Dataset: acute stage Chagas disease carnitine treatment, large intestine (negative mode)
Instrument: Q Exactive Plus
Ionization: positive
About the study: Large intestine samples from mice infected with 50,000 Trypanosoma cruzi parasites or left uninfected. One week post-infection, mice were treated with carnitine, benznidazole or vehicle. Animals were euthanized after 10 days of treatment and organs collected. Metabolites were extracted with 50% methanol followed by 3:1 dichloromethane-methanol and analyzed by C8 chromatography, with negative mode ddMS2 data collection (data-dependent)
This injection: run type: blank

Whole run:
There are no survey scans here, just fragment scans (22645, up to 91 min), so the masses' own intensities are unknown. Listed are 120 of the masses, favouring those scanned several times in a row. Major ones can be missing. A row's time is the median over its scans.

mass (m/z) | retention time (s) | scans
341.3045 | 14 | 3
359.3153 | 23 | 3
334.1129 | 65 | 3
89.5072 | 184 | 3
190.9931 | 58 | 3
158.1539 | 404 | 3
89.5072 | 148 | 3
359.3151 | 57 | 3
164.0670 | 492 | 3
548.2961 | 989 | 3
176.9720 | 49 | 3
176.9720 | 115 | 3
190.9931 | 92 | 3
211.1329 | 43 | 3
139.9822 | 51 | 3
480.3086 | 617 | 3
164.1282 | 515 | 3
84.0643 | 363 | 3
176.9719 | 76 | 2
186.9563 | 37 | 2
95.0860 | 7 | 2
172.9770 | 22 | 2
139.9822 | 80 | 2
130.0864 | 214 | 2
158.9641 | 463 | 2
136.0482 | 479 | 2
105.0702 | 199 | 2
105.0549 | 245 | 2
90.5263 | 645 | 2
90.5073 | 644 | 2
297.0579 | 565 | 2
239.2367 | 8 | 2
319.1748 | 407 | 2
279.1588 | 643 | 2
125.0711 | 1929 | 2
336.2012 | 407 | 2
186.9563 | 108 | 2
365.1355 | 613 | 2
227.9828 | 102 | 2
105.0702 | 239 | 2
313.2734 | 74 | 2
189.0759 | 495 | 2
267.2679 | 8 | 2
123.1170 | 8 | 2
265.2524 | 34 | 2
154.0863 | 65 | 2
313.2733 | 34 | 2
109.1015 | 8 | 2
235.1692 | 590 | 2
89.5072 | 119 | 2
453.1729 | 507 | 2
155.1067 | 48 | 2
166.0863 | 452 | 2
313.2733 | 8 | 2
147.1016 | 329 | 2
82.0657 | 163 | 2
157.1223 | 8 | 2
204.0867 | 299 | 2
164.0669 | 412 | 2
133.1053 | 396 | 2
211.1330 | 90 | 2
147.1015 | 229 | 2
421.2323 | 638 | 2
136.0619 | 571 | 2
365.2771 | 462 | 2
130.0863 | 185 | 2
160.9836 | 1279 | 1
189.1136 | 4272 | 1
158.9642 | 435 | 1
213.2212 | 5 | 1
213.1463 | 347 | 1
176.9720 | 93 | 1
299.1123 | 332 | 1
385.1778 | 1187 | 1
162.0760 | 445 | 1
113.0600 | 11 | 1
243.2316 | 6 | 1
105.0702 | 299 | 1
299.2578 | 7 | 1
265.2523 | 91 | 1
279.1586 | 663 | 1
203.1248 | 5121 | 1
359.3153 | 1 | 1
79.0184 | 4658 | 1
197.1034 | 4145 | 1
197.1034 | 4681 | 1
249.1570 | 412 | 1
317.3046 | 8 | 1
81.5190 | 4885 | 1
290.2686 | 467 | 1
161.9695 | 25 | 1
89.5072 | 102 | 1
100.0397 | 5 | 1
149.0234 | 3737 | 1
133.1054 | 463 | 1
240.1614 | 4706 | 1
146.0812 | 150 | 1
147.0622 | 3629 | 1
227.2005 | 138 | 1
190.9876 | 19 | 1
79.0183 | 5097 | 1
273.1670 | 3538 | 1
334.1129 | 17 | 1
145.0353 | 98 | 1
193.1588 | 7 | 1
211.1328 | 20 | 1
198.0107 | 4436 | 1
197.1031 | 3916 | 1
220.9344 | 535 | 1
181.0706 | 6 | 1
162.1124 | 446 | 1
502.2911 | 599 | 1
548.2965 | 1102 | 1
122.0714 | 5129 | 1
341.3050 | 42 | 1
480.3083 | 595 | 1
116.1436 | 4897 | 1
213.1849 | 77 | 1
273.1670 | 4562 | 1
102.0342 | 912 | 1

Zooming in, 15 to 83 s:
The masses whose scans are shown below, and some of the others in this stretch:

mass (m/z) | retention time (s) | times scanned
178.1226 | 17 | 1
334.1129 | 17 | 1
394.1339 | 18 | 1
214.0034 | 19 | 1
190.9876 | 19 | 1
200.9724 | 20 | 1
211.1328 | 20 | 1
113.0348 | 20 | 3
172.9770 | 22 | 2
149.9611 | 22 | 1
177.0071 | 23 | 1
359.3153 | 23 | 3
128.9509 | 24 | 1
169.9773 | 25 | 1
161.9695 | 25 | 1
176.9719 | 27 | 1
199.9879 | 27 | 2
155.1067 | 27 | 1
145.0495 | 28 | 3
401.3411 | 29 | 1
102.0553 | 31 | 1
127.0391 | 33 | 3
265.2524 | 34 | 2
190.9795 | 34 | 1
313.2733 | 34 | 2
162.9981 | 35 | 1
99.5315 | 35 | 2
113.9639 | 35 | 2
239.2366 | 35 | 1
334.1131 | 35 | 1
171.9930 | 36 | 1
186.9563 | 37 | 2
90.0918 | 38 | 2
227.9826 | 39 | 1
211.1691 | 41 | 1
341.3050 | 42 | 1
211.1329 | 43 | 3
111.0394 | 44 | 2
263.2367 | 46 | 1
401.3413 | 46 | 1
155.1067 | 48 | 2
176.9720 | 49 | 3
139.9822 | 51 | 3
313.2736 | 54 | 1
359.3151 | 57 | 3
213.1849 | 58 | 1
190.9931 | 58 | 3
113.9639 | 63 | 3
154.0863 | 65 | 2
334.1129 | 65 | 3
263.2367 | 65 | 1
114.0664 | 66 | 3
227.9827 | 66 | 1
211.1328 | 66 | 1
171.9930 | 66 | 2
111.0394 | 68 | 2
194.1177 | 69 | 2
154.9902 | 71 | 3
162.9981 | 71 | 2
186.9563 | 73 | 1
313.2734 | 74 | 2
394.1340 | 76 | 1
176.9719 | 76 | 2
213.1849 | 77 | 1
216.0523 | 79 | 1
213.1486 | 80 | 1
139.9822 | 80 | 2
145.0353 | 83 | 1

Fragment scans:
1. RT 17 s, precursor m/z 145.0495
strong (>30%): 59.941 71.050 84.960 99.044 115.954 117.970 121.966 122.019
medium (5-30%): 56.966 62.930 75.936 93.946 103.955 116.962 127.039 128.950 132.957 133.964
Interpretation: The ion is C6H9O4+. Much of the strong signal is not assigned to this ion.

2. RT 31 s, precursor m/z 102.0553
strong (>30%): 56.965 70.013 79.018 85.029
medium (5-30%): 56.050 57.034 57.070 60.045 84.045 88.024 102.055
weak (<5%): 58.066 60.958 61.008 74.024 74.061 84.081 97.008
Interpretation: Ion formula probably C4H8NO2+. Much of the strong signal is not assigned to this ion.

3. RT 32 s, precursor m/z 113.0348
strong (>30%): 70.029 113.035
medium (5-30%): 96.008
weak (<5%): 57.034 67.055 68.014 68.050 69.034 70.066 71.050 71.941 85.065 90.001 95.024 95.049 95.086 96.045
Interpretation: Tentatively Uracil, O=c1cc[nH]c(=O)[nH]1 or a related isomer (C4H4N2O2, [M+H]+). Confidence 0.58.
Structure candidates for C4H4N2O2 [M+H]+, most likely first:
- Uracil, O=c1cc[nH]c(=O)[nH]1 40%
- not listed 60%
Annotated peaks:
- m/z 70.029 C3H4NO+ (loss of HNCO)
- m/z 95.024 C4H3N2O+ (loss of H2O)
- m/z 96.008 C4H2NO2+ (loss of NH3)
- m/z 113.035 precursor

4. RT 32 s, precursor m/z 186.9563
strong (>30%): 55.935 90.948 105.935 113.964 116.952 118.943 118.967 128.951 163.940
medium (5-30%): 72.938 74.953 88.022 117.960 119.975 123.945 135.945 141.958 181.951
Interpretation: Likely inorganic or metal-containing ion. Confidence 0.80.

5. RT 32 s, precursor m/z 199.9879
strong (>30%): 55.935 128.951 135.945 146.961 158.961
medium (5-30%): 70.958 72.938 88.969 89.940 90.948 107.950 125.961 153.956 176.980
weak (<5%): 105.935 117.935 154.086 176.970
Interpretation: Likely inorganic or metal-containing ion. Confidence 0.80.

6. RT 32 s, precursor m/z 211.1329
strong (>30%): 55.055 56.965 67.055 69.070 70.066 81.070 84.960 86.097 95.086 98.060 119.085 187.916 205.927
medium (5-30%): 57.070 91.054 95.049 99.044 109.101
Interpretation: Fragments with one fitting formula: 119.085 C9H11+, 109.101 C8H13+, 99.044 C5H7O2+, 95.086 C7H11+, 95.049 C6H7O+, 91.054 C7H7+, 86.097 C5H12N+, 81.070 C6H9+, 67.055 C5H7+. Commonly read as 91.054 (benzyl or tropylium), 86.097 (leucine or isoleucine immonium), though other structures fit.

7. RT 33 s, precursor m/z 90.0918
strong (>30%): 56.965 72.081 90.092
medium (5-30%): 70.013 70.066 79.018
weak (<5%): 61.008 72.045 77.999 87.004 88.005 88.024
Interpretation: Neutral losses: H2O to 72.081.

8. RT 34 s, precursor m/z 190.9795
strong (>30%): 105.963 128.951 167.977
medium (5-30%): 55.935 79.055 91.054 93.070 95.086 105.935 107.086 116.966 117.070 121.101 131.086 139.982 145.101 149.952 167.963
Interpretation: No annotation.

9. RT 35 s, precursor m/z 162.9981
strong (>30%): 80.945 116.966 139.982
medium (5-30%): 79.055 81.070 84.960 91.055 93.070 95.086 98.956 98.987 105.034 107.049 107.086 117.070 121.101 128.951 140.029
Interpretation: Likely inorganic or metal-containing ion. Confidence 0.80.

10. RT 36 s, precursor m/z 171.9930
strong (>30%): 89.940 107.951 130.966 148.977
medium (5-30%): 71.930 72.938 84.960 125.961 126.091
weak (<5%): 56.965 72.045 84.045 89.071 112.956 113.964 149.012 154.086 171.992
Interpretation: Likely inorganic or metal-containing ion. Confidence 0.80.

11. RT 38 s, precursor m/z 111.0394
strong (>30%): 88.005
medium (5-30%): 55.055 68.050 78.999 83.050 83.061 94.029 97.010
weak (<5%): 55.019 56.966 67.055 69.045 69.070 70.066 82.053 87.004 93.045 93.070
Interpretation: No confident match or formula.

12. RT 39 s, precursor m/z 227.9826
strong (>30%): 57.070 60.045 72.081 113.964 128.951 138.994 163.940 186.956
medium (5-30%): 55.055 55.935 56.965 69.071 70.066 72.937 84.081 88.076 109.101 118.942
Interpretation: Unassigned.

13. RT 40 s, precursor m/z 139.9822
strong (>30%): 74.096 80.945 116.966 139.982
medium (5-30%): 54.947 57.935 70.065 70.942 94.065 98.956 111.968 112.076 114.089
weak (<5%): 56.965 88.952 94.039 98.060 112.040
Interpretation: Likely inorganic or metal-containing ion. Confidence 0.80.

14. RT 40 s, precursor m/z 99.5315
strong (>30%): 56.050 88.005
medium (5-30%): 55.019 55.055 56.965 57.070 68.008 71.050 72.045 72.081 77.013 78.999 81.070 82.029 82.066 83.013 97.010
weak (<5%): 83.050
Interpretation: Not annotated.

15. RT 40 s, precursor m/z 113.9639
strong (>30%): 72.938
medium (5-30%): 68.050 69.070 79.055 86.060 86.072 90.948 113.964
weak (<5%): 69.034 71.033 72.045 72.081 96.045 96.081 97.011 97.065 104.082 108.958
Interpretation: Reads as iron adduct ion (FeC2H4NO+). Confidence 0.97.

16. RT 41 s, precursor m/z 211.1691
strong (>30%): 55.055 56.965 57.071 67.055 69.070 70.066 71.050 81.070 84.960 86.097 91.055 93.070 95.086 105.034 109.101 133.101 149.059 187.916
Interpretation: Fragments with one fitting formula: 109.101 C8H13+, 95.086 C7H11+, 93.070 C7H9+, 81.070 C6H9+.

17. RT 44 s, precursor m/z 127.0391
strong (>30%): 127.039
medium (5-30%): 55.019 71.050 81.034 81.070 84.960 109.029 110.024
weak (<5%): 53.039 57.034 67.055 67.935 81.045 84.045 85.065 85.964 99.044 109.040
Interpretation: Neutral losses: H2O to 109.029, CO to 99.044, CH2O2 to 81.034, C2H2O3 to 53.039. Fragments with one fitting formula: 109.029 C6H5O2+, 99.044 C5H7O2+, 81.045 C4H5N2+, 81.034 C5H5O+.

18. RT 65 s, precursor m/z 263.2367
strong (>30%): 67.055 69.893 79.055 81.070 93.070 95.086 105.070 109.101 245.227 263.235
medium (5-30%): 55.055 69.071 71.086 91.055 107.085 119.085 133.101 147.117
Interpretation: The ion is C18H31O+. Confidence 1.00.
Annotated peaks:
- m/z 55.055 C4H7+
- m/z 67.055 C5H7+ (loss of C13H24O)
- m/z 69.071 C5H9+ (loss of C13H22O)
- m/z 71.086 C5H11+ (loss of C13H20O)
- m/z 79.055 C6H7+ (loss of C12H24O)
- m/z 81.070 C6H9+ (loss of C12H22O)
- m/z 91.055 C7H7+ (loss of C11H24O)
- m/z 93.070 C7H9+ (loss of C11H22O)
- m/z 95.086 C7H11+ (loss of C11H20O)
- m/z 105.070 C8H9+ (loss of C10H22O)
- m/z 107.085 C8H11+ (loss of C10H20O)
- m/z 109.101 C8H13+ (loss of C10H18O)
- m/z 119.085 C9H11+ (loss of C9H20O)
- m/z 133.101 C10H13+ (loss of C8H18O)
- m/z 147.117 C11H15+ (loss of C7H16O)
- m/z 245.227 C18H29+ (loss of H2O)
- m/z 263.235 precursor

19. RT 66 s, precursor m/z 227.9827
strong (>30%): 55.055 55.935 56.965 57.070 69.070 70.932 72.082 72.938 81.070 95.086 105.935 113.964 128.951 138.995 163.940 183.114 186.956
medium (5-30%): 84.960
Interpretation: Unassigned.

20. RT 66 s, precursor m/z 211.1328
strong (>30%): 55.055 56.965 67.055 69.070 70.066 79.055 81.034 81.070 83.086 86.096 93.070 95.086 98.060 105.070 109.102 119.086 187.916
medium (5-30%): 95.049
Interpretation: Fragments with one fitting formula: 119.086 C9H11+, 109.102 C8H13+, 105.070 C8H9+, 95.086 C7H11+, 95.049 C6H7O+, 93.070 C7H9+, 86.096 C5H12N+, 83.086 C6H11+, 81.070 C6H9+, 81.034 C5H5O+, 69.070 C5H9+. Commonly read as 86.096 (leucine or isoleucine immonium), though other structures fit.

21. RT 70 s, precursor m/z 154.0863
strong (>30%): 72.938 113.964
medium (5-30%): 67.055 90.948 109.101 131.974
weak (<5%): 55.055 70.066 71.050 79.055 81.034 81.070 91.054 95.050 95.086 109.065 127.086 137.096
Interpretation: Ion formula probably C8H12NO2+. The call may need more than this one scan. Much of the strong signal is not assigned to this ion.

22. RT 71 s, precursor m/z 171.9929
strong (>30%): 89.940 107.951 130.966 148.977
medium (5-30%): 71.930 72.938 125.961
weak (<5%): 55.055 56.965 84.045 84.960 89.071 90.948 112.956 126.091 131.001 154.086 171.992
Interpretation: Likely inorganic or metal-containing ion. Confidence 0.80.

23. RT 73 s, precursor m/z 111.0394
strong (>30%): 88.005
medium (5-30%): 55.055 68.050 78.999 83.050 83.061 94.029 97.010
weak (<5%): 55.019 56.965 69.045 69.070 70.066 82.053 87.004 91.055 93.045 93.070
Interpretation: No annotation.

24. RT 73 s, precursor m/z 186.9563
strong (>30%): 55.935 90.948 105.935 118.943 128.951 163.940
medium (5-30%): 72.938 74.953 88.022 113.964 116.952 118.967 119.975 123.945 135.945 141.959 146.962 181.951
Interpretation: Likely inorganic or metal-containing ion. Confidence 0.80.

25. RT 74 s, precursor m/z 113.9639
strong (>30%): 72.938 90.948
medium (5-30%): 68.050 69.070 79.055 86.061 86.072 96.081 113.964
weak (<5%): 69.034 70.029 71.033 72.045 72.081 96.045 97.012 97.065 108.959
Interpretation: Reads as iron adduct ion (FeC2H4NO+). Confidence 0.97.

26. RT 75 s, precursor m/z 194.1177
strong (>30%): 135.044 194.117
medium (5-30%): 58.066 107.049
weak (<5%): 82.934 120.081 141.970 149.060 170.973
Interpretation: [M]+ of C11H16NO2; best candidate, uncertain: (4-carboxyphenyl)methyl-trimethylazanium, C[N+](C)(C)Cc1ccc(C(=O)O)cc1. Confidence 0.58.
Structure candidates for C11H16NO2 [M]+, most likely first:
- (4-carboxyphenyl)methyl-trimethylazanium, C[N+](C)(C)Cc1ccc(C(=O)O)cc1 58%
- (3-carboxyphenyl)methyl-trimethylazanium, C[N+](C)(C)Cc1cccc(C(=O)O)c1 6%
- not listed 36%
Annotated peaks:
- m/z 58.066 C3H8N+ (loss of C8H8O2)
- m/z 107.049 C7H7O+ (loss of C4H9NO)
- m/z 135.044 C8H7O2+ (loss of C3H9N)
- m/z 194.117 precursor

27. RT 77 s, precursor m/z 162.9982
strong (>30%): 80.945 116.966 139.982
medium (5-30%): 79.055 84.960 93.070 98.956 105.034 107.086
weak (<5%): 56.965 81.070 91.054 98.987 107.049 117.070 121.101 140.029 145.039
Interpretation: No confident match or formula.

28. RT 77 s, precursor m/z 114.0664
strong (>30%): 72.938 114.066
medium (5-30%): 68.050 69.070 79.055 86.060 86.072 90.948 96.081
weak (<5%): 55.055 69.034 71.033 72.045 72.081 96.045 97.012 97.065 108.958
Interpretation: Ion formula probably C4H8N3O+.

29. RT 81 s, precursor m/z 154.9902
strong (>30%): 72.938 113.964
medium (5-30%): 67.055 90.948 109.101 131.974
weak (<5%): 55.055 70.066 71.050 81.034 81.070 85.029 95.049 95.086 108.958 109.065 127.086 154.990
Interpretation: Likely inorganic or metal-containing ion. Confidence 0.80.

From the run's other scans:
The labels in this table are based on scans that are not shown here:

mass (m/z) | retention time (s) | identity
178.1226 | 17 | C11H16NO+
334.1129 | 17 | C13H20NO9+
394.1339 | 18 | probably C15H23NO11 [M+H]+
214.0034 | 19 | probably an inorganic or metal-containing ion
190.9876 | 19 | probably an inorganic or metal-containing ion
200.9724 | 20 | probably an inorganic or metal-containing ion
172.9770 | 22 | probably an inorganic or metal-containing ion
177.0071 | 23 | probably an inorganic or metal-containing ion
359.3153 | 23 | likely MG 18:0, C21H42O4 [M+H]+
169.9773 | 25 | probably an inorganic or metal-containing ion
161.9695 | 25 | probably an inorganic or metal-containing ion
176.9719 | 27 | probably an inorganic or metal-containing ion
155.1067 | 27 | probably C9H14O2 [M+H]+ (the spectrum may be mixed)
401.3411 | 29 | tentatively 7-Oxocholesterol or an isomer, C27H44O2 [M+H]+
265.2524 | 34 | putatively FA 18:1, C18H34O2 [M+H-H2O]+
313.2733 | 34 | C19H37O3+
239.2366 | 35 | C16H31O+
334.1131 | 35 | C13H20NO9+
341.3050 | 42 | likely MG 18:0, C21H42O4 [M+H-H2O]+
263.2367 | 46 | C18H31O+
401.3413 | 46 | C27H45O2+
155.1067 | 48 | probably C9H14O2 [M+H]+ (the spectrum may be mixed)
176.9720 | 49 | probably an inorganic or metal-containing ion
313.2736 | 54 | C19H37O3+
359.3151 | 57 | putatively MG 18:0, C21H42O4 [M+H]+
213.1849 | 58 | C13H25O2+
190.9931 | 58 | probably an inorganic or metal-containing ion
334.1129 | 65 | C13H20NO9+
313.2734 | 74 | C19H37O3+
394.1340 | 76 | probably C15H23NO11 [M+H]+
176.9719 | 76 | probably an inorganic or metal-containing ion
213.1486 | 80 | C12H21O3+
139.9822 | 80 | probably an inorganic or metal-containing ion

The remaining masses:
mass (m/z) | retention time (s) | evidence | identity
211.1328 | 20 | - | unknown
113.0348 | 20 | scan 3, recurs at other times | tentatively Uracil or an isomer, C4H4N2O2 [M+H]+ (perhaps background, or a peak's tail)
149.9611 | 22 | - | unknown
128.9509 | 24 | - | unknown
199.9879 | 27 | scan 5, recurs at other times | probably an inorganic or metal-containing ion (perhaps background, or a peak's tail)
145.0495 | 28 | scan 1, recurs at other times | probably C6H9O4+ (the spectrum may be mixed) (perhaps background, or a peak's tail)
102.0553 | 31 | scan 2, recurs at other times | tentatively C4H8NO2+ (the spectrum may be mixed) (perhaps background, or a peak's tail)
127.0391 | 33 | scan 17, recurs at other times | unknown (perhaps background, or a peak's tail)
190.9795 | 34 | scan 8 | unknown
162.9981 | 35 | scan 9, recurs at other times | probably an inorganic or metal-containing ion (perhaps background, or a peak's tail)
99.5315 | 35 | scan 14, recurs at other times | unknown (perhaps background, or a peak's tail)
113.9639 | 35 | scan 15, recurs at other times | probably an iron adduct ion (perhaps background, or a peak's tail)
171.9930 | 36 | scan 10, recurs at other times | probably an inorganic or metal-containing ion (perhaps background, or a peak's tail)
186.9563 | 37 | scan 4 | probably an inorganic or metal-containing ion
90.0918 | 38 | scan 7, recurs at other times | unknown (perhaps background, or a peak's tail)
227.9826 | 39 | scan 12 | unknown
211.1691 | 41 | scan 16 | unknown
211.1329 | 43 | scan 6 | unknown
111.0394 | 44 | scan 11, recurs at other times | unknown (perhaps background, or a peak's tail)
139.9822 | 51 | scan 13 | probably an inorganic or metal-containing ion
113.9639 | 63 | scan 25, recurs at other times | probably an iron adduct ion (perhaps background, or a peak's tail)
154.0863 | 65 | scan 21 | tentatively C8H12NO2+ (the spectrum may be mixed)
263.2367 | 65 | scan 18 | C18H31O+
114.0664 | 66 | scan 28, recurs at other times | tentatively C4H8N3O+ (perhaps background, or a peak's tail)
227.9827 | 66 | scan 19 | unknown
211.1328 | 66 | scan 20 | unknown
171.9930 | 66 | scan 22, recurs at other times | probably an inorganic or metal-containing ion (perhaps background, or a peak's tail)
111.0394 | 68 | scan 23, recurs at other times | unknown (perhaps background, or a peak's tail)
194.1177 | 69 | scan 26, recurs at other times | tentatively (4-carboxyphenyl)methyl-trimethylazanium, C11H16NO2 [M]+, usually a lab contaminant (perhaps background, or a peak's tail)
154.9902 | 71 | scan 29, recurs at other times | probably an inorganic or metal-containing ion (perhaps background, or a peak's tail)
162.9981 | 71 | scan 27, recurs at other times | unknown (perhaps background, or a peak's tail)
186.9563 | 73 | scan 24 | probably an inorganic or metal-containing ion
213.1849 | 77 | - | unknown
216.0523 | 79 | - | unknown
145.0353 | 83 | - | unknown